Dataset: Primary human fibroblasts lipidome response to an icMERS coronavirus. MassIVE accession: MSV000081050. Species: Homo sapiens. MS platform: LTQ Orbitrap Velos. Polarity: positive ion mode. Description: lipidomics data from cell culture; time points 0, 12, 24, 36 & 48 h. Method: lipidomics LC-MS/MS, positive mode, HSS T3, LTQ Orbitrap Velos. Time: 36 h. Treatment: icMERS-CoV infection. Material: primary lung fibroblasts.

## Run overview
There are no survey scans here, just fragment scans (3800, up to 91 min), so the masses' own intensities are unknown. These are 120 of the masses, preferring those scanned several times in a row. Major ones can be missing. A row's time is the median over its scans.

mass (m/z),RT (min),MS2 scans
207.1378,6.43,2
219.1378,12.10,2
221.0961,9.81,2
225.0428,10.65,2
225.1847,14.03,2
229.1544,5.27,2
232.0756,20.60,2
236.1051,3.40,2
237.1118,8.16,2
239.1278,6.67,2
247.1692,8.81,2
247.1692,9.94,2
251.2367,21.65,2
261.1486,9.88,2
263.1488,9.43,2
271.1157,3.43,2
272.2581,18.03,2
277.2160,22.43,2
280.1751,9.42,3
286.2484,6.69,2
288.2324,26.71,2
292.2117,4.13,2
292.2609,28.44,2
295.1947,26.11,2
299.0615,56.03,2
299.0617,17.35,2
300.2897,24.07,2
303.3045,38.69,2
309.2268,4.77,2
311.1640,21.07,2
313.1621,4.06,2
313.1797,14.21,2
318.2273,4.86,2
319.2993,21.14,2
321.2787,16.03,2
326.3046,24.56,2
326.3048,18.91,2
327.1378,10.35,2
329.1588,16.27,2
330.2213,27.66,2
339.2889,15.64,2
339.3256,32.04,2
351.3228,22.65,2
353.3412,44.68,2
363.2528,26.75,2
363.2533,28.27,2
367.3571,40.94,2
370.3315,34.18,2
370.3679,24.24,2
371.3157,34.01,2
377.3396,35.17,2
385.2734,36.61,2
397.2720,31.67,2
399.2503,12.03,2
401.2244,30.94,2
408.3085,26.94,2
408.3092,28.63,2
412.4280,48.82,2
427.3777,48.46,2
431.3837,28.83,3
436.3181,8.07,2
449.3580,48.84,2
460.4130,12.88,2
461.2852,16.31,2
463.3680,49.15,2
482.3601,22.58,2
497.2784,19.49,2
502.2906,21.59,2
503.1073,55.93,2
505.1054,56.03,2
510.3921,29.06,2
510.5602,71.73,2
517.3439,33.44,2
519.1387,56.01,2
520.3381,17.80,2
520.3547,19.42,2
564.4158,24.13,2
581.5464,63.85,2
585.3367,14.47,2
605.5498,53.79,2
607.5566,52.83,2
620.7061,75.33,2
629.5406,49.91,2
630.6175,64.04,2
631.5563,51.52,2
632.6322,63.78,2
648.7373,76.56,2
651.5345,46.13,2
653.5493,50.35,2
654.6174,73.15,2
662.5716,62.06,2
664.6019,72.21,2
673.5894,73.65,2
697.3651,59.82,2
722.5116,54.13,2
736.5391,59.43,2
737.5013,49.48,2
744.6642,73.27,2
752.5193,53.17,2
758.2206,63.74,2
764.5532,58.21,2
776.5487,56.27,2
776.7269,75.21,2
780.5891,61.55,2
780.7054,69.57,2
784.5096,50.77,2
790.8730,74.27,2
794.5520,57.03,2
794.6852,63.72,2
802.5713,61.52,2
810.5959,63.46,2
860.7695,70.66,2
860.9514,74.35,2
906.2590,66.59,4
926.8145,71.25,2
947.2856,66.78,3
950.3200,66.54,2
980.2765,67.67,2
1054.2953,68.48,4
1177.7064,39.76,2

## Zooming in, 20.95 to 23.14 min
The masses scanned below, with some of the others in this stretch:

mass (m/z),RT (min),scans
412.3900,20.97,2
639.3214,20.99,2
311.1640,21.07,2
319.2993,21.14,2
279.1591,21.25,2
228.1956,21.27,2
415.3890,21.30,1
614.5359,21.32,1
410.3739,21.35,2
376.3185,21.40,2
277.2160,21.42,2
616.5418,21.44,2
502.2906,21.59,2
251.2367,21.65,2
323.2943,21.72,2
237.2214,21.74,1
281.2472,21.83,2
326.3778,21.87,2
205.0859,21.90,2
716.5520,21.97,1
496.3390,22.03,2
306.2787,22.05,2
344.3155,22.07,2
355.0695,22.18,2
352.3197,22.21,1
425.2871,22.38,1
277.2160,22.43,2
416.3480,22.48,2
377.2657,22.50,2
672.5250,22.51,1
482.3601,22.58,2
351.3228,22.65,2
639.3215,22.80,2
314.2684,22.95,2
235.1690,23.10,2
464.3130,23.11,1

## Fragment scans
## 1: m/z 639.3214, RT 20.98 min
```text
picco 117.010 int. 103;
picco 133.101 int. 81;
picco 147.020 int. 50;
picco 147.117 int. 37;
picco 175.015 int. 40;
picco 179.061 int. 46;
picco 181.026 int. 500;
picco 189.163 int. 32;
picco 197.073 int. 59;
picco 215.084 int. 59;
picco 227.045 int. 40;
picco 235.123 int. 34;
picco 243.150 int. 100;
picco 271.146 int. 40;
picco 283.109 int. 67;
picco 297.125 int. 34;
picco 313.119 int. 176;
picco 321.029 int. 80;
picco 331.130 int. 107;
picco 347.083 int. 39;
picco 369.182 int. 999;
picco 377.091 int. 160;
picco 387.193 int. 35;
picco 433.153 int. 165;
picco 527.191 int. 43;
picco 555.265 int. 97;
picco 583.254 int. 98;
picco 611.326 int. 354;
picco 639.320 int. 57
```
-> Mass differences fit CO to 611.326. By mass alone: 133.101 C10H13+.

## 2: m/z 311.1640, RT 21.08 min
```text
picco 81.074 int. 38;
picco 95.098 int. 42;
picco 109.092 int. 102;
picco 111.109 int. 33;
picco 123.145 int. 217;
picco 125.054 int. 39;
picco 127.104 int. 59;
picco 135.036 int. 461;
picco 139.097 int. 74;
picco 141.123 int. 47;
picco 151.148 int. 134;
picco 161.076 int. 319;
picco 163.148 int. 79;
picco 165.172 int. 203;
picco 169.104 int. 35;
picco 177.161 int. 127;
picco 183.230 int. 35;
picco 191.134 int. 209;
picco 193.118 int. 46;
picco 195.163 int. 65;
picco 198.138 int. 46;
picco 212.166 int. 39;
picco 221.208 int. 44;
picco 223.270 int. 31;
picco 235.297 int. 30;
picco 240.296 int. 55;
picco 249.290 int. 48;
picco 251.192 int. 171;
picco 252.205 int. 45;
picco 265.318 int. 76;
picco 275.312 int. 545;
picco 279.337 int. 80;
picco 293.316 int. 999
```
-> Ion formula C20H23O3+; adduct and structure open. A better scan would help confirm this. Some main peaks are unassigned, so the spectrum may be mixed.

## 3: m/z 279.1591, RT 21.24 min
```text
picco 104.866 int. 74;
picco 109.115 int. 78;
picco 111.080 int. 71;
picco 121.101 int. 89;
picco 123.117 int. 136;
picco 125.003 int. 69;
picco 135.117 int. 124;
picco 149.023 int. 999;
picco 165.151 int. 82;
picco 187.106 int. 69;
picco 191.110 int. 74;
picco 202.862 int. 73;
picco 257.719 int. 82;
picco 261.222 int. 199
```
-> Tentatively Dibutyl phthalate, CCCCOC(=O)c1ccccc1C(=O)OCCCC or a related isomer (C16H22O4, [M+H]+). (p = 0.60). Likely class: Benzene and substituted derivatives.
Annotated peaks: 111.080 C7H11O+; 121.101 C9H13+; 123.117 C9H15+; 135.117 C10H15+; 149.023 C8H5O3+
Ranked candidates for C16H22O4 [M+H]+: Dibutyl phthalate, CCCCOC(=O)c1ccccc1C(=O)OCCCC 0.19; Diisobutyl phthalate, CC(C)COC(=O)c1ccccc1C(=O)OCC(C)C 0.03; something else 0.78

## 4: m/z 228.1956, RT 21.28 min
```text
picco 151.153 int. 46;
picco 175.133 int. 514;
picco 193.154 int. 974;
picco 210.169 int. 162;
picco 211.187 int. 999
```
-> Ion formula C13H26NO2+; adduct and structure open. A better scan would help confirm this. Some main peaks are unassigned, so the spectrum may be mixed.

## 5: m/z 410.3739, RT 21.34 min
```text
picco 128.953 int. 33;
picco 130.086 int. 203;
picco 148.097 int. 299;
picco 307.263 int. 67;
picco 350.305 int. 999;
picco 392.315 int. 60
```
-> By mass alone: 148.097 C6H14NO3+, 130.086 C6H12NO2+.

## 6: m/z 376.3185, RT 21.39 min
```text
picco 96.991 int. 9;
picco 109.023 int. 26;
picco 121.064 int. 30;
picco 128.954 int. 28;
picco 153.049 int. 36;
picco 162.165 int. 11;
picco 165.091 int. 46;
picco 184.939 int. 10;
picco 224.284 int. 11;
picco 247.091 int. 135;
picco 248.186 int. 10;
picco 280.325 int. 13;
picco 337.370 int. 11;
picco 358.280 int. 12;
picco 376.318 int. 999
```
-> By mass alone: 165.091 C10H13O2+, 121.064 C8H9O+.

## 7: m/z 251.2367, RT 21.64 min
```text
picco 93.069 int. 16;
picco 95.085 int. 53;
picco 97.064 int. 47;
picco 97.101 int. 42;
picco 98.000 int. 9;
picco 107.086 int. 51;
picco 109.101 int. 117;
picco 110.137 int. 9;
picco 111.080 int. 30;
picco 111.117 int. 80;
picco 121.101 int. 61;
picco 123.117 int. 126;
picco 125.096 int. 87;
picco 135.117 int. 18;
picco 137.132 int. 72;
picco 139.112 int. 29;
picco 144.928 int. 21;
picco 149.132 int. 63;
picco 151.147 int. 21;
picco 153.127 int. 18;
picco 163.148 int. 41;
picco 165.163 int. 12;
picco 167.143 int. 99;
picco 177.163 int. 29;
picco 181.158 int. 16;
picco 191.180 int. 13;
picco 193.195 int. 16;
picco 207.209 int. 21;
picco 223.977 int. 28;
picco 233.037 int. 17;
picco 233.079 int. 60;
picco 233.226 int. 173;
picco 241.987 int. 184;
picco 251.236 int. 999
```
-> Ion formula C17H31O+; adduct and structure open. (p = 0.99).
Annotated peaks: 93.069 C7H9+; 95.085 C7H11+; 97.064 C6H9O+; 97.101 C7H13+; 107.086 C8H11+; 109.101 C8H13+; 111.080 C7H11O+; 111.117 C8H15+; 121.101 C9H13+; 123.117 C9H15+; 125.096 C8H13O+; 135.117 C10H15+; 137.132 C10H17+; 139.112 C9H15O+; 149.132 C11H17+; 151.147 C11H19+; 153.127 C10H17O+ loss of C7H14; 163.148 C12H19+ loss of C5H12O; 165.163 C12H21+ loss of C5H10O; 167.143 C11H19O+ loss of C6H12; 177.163 C13H21+ loss of C4H10O; 181.158 C12H21O+ loss of C5H10; 193.195 C14H25+ loss of C3H6O; 233.226 C17H29+ loss of H2O; 251.236 C17H31O+ precursor

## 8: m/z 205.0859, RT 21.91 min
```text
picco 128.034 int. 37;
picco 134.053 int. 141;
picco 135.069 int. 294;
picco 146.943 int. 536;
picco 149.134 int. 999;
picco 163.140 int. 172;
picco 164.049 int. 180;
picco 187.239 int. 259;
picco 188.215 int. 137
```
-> Likely inorganic or metal-containing ion. A better scan would help confirm this. (p = 0.77)

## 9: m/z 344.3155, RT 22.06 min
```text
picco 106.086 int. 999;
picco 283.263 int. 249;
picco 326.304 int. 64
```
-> [M+H]+ of C20H41NO3; probably N,N-bis(2-hydroxyethyl)hexadecanamide, CCCCCCCCCCCCCCCC(=O)N(CCO)CCO or a near isomer. (p = 0.76). Likely class: Fatty Acyls.
Annotated peaks: 106.086 C4H12NO2+; 283.263 C18H35O2+ loss of C2H7NO; 326.304 C20H40NO2+ loss of H2O

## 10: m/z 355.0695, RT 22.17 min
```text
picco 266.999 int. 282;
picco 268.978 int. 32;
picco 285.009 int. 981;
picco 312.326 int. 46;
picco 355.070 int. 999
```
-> Likely siloxane background ion. (p = 0.95)

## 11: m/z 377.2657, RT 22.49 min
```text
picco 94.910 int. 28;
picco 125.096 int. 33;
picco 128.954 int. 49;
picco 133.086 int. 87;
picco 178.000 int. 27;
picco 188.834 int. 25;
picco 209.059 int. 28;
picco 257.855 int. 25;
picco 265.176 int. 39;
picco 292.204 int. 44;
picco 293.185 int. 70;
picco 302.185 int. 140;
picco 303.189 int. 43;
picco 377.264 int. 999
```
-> Tentative composition C21H38NaO4+.

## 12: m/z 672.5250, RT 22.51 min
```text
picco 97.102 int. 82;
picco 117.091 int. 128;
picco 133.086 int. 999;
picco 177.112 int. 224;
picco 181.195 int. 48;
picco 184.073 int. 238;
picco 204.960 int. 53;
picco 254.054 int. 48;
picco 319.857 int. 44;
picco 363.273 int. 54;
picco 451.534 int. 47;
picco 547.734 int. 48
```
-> Tentatively CCCCCCCCCCCCCCOCCOCCOCCOCCOCCOCCOCCOCCOCCOCCO or a related isomer (C34H70O11, [M+NH4]+). (p = 0.52). Likely class: Organooxygen compounds.
Annotated peaks: 97.102 C7H13+; 117.091 C6H13O2+; 133.086 C6H13O3+; 177.112 C8H17O4+; 181.195 C13H25+; 363.273 C19H39O6+
Ranked candidates for C34H70O11 [M+NH4]+: CCCCCCCCCCCCCCOCCOCCOCCOCCOCCOCCOCCOCCOCCOCCO 0.33; something else 0.67

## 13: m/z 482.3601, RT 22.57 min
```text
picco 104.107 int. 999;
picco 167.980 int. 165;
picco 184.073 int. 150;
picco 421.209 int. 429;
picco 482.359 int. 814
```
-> Likely the lipid LPC O-16:0 (C24H52NO6P, [M+H]+). (p = 0.77).
Annotated peaks: 104.107 C5H14NO+; 184.073 C5H15NO4P+; 482.359 C24H53NO6P+ precursor

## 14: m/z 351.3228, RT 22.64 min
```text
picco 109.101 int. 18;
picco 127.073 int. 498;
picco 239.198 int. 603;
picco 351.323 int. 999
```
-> Ion C19H39N6+, likely [M+H]+ of C19H38N6; structure open. (p = 0.80).
Annotated peaks: 239.198 C11H23N6+; 351.323 C19H39N6+ precursor
Ranked candidates for C19H38N6 [M+H]+: CC(C)(C)CC(C)(C)Nc1nc(N)nc(NC(C)(C)CC(C)(C)C)n1 (in silico) 0.18; something else 0.82

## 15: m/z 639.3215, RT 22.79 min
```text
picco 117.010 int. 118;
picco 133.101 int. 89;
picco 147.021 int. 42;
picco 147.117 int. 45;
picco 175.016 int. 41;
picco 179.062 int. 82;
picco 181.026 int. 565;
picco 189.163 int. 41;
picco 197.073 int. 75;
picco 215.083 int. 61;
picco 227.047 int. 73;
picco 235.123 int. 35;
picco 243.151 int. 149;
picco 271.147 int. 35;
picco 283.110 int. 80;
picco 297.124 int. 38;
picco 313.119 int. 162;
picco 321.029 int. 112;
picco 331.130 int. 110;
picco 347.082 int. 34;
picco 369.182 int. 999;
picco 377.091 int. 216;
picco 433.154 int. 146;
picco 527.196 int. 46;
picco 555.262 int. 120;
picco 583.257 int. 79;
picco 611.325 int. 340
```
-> Mass differences fit CO to 611.325. By mass alone: 133.101 C10H13+.

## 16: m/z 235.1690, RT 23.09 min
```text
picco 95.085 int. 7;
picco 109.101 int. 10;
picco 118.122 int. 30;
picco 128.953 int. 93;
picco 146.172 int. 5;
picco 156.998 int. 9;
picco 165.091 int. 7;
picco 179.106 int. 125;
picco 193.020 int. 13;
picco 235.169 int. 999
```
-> Tentatively 3,5-Ditert-butyl-4-hydroxybenzaldehyde, CC(C)(C)c1cc(C=O)cc(C(C)(C)C)c1O or a related isomer (C15H22O2, [M+H]+).

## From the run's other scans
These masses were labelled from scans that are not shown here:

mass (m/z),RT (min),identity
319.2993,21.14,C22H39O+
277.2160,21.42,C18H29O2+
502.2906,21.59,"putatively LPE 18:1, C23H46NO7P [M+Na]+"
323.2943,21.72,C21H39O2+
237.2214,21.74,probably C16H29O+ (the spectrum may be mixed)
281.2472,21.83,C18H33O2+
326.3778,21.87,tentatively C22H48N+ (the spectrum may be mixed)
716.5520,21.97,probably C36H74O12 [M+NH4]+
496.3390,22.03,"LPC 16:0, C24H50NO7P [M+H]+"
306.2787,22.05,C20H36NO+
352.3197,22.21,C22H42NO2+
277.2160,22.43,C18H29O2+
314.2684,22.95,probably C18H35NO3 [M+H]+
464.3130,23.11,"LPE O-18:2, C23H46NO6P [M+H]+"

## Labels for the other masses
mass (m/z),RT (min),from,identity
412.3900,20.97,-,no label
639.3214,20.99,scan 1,no label
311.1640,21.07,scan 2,probably C20H23O3+ (the spectrum may be mixed)
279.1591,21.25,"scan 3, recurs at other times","tentatively Dibutyl phthalate or an isomer, C16H22O4 [M+H]+, usually a lab contaminant (perhaps background, or a peak's tail)"
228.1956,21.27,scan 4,probably C13H26NO2+ (the spectrum may be mixed)
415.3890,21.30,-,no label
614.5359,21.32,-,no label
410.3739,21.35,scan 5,no label
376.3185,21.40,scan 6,no label
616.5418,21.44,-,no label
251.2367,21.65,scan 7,C17H31O+
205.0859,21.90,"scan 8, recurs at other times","probably an inorganic or metal-containing ion (perhaps background, or a peak's tail)"
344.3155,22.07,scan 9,"likely N,N-bis(2-hydroxyethyl)hexadecanamide or an isomer, C20H41NO3 [M+H]+, usually a lab contaminant"
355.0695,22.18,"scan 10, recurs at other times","probably a siloxane background ion (perhaps background, or a peak's tail)"
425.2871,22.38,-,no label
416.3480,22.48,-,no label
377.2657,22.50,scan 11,tentatively C21H38NaO4+
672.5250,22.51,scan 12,"tentatively CCCCCCCCCCCCCCOCCOCCOCCOCCOCCOCCOCCOCCOCCOCCO or an isomer, C34H70O11 [M+NH4]+, usually a lab contaminant"
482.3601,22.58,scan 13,"likely LPC O-16:0, C24H52NO6P [M+H]+"
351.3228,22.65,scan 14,probably C19H38N6 [M+H]+
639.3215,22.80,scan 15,no label
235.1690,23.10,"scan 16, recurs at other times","tentatively 3,5-Ditert-butyl-4-hydroxybenzaldehyde or an isomer, C15H22O2 [M+H]+, usually a lab contaminant (perhaps background, or a peak's tail)"